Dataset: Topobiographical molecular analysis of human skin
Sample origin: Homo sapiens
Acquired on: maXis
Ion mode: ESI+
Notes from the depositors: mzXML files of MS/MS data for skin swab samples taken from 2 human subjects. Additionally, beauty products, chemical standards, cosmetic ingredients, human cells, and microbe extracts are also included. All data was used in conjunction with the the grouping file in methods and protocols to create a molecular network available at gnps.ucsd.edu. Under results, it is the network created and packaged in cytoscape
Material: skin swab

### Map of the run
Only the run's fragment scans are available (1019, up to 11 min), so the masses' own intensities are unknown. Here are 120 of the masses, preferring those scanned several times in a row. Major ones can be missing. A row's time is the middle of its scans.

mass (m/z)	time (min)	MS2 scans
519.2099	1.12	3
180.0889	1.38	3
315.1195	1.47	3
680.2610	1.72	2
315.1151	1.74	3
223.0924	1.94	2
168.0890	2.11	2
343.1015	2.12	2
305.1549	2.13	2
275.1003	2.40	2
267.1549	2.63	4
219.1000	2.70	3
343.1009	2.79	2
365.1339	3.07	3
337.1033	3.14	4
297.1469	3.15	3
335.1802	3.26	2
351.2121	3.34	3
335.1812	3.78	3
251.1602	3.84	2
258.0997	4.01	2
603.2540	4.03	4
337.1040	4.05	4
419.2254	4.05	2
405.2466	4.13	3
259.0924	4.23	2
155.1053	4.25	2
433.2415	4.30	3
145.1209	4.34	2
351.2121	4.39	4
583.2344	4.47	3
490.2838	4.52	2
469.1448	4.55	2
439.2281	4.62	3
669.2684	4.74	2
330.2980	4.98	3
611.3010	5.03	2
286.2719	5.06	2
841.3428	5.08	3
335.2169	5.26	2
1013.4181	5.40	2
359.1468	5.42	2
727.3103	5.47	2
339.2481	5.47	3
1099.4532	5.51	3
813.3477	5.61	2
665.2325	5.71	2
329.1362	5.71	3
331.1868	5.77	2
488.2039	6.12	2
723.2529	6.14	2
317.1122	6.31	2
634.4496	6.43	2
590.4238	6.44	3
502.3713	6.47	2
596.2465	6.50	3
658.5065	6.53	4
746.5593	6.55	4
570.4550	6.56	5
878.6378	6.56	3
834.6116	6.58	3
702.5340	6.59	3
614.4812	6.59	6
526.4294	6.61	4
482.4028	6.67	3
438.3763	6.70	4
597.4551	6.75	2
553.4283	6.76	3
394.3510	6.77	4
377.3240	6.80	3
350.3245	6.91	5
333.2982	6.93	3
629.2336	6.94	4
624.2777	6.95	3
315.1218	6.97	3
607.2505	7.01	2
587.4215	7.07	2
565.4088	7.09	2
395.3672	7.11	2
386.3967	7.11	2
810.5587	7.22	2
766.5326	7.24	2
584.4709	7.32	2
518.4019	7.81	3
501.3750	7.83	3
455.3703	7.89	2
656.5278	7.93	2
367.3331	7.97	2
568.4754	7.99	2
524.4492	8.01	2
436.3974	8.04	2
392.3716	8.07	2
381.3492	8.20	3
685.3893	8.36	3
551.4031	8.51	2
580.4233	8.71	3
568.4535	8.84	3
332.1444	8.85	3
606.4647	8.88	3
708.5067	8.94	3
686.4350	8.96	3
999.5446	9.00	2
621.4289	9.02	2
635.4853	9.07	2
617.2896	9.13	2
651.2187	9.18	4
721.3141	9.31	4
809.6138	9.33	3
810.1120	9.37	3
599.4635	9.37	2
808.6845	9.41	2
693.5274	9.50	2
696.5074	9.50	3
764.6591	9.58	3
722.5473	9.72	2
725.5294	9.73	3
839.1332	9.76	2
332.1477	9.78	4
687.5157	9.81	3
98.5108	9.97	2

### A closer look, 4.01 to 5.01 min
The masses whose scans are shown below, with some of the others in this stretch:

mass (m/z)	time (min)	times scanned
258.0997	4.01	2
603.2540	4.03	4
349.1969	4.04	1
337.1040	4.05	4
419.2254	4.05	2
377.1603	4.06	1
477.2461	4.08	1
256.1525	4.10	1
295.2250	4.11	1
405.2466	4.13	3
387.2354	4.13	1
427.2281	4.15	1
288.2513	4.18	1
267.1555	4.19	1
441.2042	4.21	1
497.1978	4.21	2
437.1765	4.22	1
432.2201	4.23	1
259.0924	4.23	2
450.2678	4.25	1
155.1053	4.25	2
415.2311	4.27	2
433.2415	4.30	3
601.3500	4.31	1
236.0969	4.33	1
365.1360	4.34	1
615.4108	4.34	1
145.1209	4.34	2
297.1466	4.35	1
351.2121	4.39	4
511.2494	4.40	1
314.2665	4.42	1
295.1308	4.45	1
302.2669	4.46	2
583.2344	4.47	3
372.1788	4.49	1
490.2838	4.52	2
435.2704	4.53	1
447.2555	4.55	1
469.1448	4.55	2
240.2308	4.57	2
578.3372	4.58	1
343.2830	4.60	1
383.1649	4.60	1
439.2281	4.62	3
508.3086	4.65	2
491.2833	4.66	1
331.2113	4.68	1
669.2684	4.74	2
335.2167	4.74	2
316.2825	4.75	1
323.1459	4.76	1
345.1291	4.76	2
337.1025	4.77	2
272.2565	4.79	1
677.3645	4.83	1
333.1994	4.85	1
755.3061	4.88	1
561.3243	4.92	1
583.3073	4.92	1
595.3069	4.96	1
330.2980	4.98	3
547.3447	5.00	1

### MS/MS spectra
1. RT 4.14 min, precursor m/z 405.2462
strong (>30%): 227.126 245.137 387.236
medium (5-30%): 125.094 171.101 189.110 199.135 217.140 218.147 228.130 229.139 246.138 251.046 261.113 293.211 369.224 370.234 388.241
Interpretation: Ion formula probably C20H37O8+.
Annotated peaks:
- 125.094 C8H13O+
- 171.101 C9H15O3+
- 189.110 C9H17O4+
- 217.140 C11H21O4+
- 227.126 C12H19O4+
- 245.137 C12H21O5+
- 293.211 C18H29O3+
- 369.224 C20H33O6+ (2 H2O lost)
- 387.236 C20H35O7+ (H2O lost)

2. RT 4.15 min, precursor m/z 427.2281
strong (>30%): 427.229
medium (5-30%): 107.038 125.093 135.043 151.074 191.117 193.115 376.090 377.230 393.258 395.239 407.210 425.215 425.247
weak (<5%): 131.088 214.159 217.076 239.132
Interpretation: Ion formula C20H36NaO8+; adduct and structure open. This ion alone may not settle the call.

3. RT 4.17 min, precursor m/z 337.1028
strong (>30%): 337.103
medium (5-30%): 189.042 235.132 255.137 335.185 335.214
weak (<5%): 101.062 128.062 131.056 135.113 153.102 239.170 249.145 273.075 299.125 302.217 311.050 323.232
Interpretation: Ion formula C18H18NaO5+; adduct and structure open. This ion alone may not settle the call.

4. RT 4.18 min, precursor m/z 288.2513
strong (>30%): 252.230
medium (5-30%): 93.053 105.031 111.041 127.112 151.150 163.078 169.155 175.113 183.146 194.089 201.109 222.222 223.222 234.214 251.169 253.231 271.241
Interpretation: Ion formula probably C16H34NO3+. Some main peaks are unassigned, so the spectrum may be mixed.

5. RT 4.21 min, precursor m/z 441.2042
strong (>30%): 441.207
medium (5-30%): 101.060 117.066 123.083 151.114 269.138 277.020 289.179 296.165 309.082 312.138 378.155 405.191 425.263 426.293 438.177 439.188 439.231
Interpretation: Ion formula probably C20H34NaO9+. This ion alone may not settle the call.

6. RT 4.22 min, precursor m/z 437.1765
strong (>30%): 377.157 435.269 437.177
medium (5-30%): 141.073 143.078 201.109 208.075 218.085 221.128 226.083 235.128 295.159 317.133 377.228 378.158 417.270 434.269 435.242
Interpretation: Ion formula probably C20H30NaO9+. This scan alone may not settle the call.

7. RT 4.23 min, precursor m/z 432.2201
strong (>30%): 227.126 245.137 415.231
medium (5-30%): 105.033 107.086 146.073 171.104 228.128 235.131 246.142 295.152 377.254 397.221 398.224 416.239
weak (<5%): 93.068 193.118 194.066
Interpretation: Likely formula C20H30O9 ([M+NH4]+, ion C20H34NO9+). This scan alone may not settle the call. (p = 0.81).
Candidates for C20H30O9 [M+NH4]+, with the chance of each:
- C=C(CCOC(C)=O)CC1CC(OC(C)=O)C(OC(C)=O)C(CCOC(C)=O)O1 (0.11)
- not listed (0.89)
Annotated peaks:
- 93.068 C7H9+
- 105.033 C7H5O+
- 107.086 C8H11+
- 194.066 C6H12NO6+
- 227.126 C12H19O4+
- 235.131 C14H19O3+
- 245.137 C12H21O5+
- 295.152 C16H23O5+

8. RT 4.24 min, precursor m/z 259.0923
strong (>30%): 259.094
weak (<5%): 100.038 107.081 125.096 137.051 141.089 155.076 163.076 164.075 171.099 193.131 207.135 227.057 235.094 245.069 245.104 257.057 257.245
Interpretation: Ion formula probably C13H16NaO4+. This ion alone may not settle the call.

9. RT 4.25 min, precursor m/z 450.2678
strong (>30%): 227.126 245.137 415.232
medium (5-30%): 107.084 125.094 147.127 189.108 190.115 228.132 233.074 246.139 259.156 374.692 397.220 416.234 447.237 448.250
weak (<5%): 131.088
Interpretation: Ion formula probably C21H40NO9+.
Annotated peaks:
- 107.084 C8H11+
- 125.094 C8H13O+
- 227.126 C12H19O4+
- 245.137 C12H21O5+
- 397.220 C21H33O7+ (2 H2O + NH3 lost)
- 415.232 C21H35O8+ (H2O + NH3 lost)

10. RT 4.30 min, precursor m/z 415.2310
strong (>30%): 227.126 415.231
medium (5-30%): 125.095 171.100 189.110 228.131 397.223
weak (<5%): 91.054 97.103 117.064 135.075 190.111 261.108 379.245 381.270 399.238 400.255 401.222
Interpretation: Ion formula probably C21H35O8+.
Annotated peaks:
- 91.054 C7H7+
- 125.095 C8H13O+
- 171.100 C9H15O3+
- 189.110 C9H17O4+
- 227.126 C12H19O4+
- 397.223 C21H33O7+ (H2O lost)
- 415.231 C21H35O8+ (precursor)

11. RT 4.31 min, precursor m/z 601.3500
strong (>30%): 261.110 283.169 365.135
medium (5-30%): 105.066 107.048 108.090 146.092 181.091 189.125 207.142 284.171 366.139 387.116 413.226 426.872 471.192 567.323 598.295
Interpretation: Ion formula probably C38H49O6+. This scan alone may not settle the call. (p = 0.75).
Annotated peaks:
- 107.048 C7H7O+
- 189.125 C13H17O+
- 261.110 C15H17O4+
- 283.169 C19H23O2+
- 365.135 C22H21O5+
- 413.226 C25H33O5+

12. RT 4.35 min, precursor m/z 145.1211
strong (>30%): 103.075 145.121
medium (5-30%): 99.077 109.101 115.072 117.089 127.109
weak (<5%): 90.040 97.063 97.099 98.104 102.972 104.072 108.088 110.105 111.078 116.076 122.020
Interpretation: Likely formula C8H16O2 ([M+H]+, ion C8H17O2+). This scan alone may not settle the call. (p = 0.76).
Candidates for C8H16O2 [M+H]+, with the chance of each:
- Methyl heptanoate, CCCCCCC(=O)OC (0.29)
- ethyl hexanoate, CCCCCC(=O)OCC (0.12)
- Valeraldehyde propyleneglycol acetal, CCCCC1OCC(C)O1 (0.03)
- not listed (0.56)
Annotated peaks:
- 97.063 C6H9O+
- 103.075 C5H11O2+ (C3H6 lost)
- 109.101 C8H13+ (2 H2O lost)
- 111.078 C7H11O+
- 117.089 C6H13O2+ (C2H4 lost)
- 127.109 C8H15O+ (H2O lost)
- 145.121 C8H17O2+ (precursor)

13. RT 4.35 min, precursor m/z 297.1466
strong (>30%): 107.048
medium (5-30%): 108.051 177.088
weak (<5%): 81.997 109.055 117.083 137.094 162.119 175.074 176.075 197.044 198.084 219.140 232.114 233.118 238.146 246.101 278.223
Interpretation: Ion formula C19H21O3+; adduct and structure open. This scan alone may not settle the call. (p = 0.93).
Candidates for C19H20O3 [M+H]+, with the chance of each:
- Platyphyllenone, O=C(C=CCCc1ccc(O)cc1)CCc1ccc(O)cc1 (0.12)
- not listed (0.88)
Annotated peaks:
- 107.048 C7H7O+
- 137.094 C9H13O+
- 175.074 C11H11O2+
- 177.088 C11H13O2+
- 233.118 C14H17O3+ (C5H4 lost)

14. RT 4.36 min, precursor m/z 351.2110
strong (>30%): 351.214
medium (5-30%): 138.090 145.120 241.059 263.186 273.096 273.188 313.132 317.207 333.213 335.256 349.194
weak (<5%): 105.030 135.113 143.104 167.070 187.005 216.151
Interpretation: Ion formula probably C18H32NaO5+. This ion alone may not settle the call.

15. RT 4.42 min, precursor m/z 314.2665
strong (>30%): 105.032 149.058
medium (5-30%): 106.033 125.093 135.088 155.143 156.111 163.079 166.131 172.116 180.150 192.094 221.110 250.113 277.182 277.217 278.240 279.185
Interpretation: Ion formula probably C18H36NO3+. This scan alone may not settle the call. Some main peaks are unassigned, so the spectrum may be mixed.

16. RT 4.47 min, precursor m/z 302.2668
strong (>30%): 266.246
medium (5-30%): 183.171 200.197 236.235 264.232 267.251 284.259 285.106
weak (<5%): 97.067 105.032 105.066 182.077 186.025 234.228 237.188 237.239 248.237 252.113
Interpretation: Ion formula probably C17H36NO3+. This scan alone may not settle the call. (p = 0.78).
Annotated peaks:
- 236.235 C16H30N+
- 248.237 C17H30N+ (3 H2O lost)
- 266.246 C17H32NO+ (2 H2O lost)
- 284.259 C17H34NO2+ (H2O lost)

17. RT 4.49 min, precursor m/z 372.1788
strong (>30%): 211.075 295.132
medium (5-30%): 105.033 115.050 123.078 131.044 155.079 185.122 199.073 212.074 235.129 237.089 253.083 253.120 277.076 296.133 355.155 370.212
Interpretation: Ion formula probably C21H26NO5+. (p = 0.57).
Annotated peaks:
- 105.033 C7H5O+
- 123.078 C8H11O+
- 199.073 C13H11O2+
- 211.075 C14H11O2+
- 235.129 C14H19O3+
- 237.089 C16H13O2+
- 253.083 C16H13O3+
- 253.120 C17H17O2+
- 295.132 C19H19O3+ (C2H7NO2 lost)
- 355.155 C21H23O5+ (NH3 lost)

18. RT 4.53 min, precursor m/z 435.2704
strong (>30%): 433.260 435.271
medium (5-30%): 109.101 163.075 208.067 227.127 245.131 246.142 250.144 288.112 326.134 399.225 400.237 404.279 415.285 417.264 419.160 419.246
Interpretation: Ion formula probably C23H40NaO6+. This ion alone may not settle the call.

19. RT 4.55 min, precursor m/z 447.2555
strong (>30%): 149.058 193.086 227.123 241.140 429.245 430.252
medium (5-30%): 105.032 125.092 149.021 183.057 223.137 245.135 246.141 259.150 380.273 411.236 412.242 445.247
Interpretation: Ion formula probably C22H39O9+.
Annotated peaks:
- 105.032 C7H5O+
- 149.021 C8H5O3+
- 149.058 C9H9O2+
- 193.086 C11H13O3+
- 241.140 C13H21O4+
- 245.135 C12H21O5+
- 259.150 C13H23O5+
- 411.236 C22H35O7+ (2 H2O lost)
- 429.245 C22H37O8+ (H2O lost)

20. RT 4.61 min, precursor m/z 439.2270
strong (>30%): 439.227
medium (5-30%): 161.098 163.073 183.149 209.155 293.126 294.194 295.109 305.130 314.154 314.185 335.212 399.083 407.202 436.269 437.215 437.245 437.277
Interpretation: Ion formula probably C21H36NaO8+. This ion alone may not settle the call.

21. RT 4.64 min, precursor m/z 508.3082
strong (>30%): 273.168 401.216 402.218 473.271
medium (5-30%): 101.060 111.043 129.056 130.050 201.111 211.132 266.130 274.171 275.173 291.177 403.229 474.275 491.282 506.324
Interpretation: Likely formula C24H42O10 ([M+NH4]+, ion C24H46NO10+). (p = 0.95).
Candidates for C24H42O10 [M+NH4]+, with the chance of each:
- O=C(CCCCC(=O)OCCCCOC(=O)CCCCC(=O)OCCCCO)OCCCCO (0.41)
- not listed (0.59)
Annotated peaks:
- 101.060 C5H9O2+
- 111.043 C6H7O2+
- 201.111 C10H17O4+
- 211.132 C12H19O3+
- 273.168 C14H25O5+
- 291.177 C14H27O6+
- 403.229 C20H35O8+
- 473.271 C24H41O9+ (H2O + NH3 lost)
- 491.282 C24H43O10+ (NH3 lost)

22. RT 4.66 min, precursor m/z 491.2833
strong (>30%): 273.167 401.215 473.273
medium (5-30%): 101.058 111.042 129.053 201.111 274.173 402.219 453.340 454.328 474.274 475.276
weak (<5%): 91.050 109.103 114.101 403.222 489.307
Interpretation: Elutes with scan 21, and together they fit one molecule, C24H42O10, as [M+NH4]+ there and [M+H]+ here. Tentatively O=C(CCCCC(=O)OCCCCOC(=O)CCCCC(=O)OCCCCO)OCCCCO (C24H42O10, [M+H]+). (p = 0.61). Likely class: Carboxylic acids and derivatives.
Candidates for C24H42O10 [M+H]+, with the chance of each:
- O=C(CCCCC(=O)OCCCCOC(=O)CCCCC(=O)OCCCCO)OCCCCO (0.61)
- not listed (0.39)
Annotated peaks:
- 101.058 C5H9O2+
- 111.042 C6H7O2+
- 129.053 C6H9O3+
- 201.111 C10H17O4+
- 273.167 C14H25O5+
- 401.215 C20H33O8+ (C4H10O2 lost)
- 473.273 C24H41O9+ (H2O lost)

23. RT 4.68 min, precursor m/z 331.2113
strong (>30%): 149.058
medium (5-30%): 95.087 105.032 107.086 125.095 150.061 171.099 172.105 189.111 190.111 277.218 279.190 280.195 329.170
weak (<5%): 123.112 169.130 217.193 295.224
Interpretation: Ion formula probably C17H31O6+. This scan alone may not settle the call. (p = 0.67).
Annotated peaks:
- 105.032 C7H5O+
- 107.086 C8H11+
- 125.095 C8H13O+
- 149.058 C9H9O2+
- 171.099 C9H15O3+
- 189.111 C9H17O4+
- 217.193 C16H25+

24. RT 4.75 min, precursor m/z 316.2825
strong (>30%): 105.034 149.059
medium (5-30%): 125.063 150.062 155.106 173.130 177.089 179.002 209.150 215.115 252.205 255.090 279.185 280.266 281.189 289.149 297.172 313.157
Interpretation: Ion formula probably C18H38NO3+. This scan alone may not settle the call.

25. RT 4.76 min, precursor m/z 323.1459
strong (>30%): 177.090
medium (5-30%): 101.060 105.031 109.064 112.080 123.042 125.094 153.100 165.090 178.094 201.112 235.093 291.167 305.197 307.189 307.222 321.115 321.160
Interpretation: Likely formula C17H22O6 ([M+H]+, ion C17H23O6+). This scan alone may not settle the call. (p = 0.78).
Annotated peaks:
- 101.060 C5H9O2+
- 105.031 C7H5O+
- 109.064 C7H9O+
- 123.042 C7H7O2+
- 125.094 C8H13O+
- 165.090 C10H13O2+
- 177.090 C11H13O2+
- 201.112 C10H17O4+
- 235.093 C13H15O4+ (C4H8O2 lost)

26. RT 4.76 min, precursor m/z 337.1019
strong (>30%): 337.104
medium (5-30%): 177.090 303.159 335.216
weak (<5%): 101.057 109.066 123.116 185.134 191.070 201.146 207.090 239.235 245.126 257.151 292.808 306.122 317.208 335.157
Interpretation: Ion formula probably C18H18NaO5+. This ion alone may not settle the call.

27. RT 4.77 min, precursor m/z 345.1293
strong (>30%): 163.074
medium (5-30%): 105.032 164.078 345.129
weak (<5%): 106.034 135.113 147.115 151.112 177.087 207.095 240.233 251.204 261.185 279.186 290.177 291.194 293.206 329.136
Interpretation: Appears at about the same time as scan 25, and together they fit one molecule, C17H22O6, as [M+H]+ there and [M+Na]+ here. From this scan alone: Ion formula probably C19H21O6+. This scan alone may not settle the call. (p = 0.72).
Annotated peaks:
- 105.032 C7H5O+
- 147.115 C11H15+
- 163.074 C10H11O2+
- 345.129 C19H21O6+ (precursor)

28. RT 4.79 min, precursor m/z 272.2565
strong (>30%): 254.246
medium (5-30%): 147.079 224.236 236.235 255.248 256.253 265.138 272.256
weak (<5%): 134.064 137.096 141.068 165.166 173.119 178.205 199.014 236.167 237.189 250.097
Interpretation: Ion formula probably C16H34NO2+. (p = 0.79).
Annotated peaks:
- 137.096 C9H13O+
- 224.236 C15H30N+ (CH4O2 lost)
- 236.235 C16H30N+ (2 H2O lost)
- 254.246 C16H32NO+ (H2O lost)
- 272.256 C16H34NO2+ (precursor)

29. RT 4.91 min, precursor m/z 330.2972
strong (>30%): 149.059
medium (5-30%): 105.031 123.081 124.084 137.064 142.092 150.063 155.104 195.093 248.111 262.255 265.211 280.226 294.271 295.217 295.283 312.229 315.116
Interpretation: Ion formula probably C19H40NO3+. This scan alone may not settle the call.

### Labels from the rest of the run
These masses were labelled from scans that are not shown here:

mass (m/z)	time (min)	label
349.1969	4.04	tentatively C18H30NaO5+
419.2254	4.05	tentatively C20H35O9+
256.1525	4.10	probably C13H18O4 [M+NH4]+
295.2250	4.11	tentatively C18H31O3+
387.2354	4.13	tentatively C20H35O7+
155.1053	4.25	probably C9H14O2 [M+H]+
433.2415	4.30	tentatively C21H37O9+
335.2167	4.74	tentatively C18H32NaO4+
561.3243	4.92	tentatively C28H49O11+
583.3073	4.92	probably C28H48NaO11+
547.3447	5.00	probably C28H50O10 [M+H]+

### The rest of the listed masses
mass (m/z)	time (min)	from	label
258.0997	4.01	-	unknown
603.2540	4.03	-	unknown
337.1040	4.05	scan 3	probably C18H18NaO5+
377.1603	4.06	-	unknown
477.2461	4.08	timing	probably [2M+H]+ of the molecule that gives 256.1525 (C13H18O4)
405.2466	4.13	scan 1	tentatively C20H37O8+
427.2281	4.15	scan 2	probably C20H36NaO8+
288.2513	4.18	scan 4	tentatively C16H34NO3+ (the spectrum may be mixed)
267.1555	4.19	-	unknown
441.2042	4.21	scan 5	tentatively C20H34NaO9+
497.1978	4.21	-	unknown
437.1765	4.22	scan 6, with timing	probably [M+Na]+ of the molecule that gives 432.2201 (C20H30O9)
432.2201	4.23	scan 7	probably C20H30O9 [M+NH4]+
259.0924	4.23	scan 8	tentatively C13H16NaO4+
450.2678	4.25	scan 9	tentatively C21H40NO9+
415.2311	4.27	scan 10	tentatively C21H35O8+
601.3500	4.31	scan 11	tentatively C38H49O6+
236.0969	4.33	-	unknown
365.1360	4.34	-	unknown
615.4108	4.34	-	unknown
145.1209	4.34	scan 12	probably C8H16O2 [M+H]+
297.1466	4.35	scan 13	probably C19H21O3+
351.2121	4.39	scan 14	tentatively C18H32NaO5+
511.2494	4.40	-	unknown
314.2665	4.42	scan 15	tentatively C18H36NO3+ (the spectrum may be mixed)
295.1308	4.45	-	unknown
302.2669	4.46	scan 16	tentatively C17H36NO3+
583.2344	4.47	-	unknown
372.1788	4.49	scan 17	tentatively C21H26NO5+
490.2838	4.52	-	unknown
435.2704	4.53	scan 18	tentatively C23H40NaO6+
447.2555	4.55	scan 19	tentatively C22H39O9+
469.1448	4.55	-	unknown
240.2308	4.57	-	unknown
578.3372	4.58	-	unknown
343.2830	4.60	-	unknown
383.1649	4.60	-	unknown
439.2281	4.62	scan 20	tentatively C21H36NaO8+
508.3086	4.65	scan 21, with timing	probably [M+NH4]+ of the molecule that gives 491.2833 (C24H42O10), usually a lab contaminant
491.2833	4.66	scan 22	tentatively O=C(CCCCC(=O)OCCCCOC(=O)CCCCC(=O)OCCCCO)OCCCCO, C24H42O10 [M+H]+, usually a lab contaminant
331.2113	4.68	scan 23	tentatively C17H31O6+
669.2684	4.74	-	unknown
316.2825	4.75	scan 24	tentatively C18H38NO3+
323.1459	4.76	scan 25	probably C17H22O6 [M+H]+
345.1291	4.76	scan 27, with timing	tentatively C19H21O6+, though it may just be [M+Na]+ of the molecule that gives 323.1459 (C17H22O6)
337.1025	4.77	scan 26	tentatively C18H18NaO5+
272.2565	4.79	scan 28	tentatively C16H34NO2+
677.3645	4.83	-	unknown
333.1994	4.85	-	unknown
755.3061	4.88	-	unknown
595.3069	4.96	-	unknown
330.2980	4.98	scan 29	tentatively C19H40NO3+

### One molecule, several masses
- At 4.10 min, 2 masses probably come from one molecule, C13H18O4: 256.1525 [M+NH4]+ and 477.2461 [2M+H]+.
- At 4.23 min, 2 masses probably come from one molecule, C20H30O9: 432.2201 [M+NH4]+ and 437.1765 [M+Na]+.
- At 4.66 min, 2 masses probably come from one molecule, tentatively O=C(CCCCC(=O)OCCCCOC(=O)CCCCC(=O)OCCCCO)OCCCCO (C24H42O10), usually a lab contaminant: 491.2833 [M+H]+ and 508.3086 [M+NH4]+.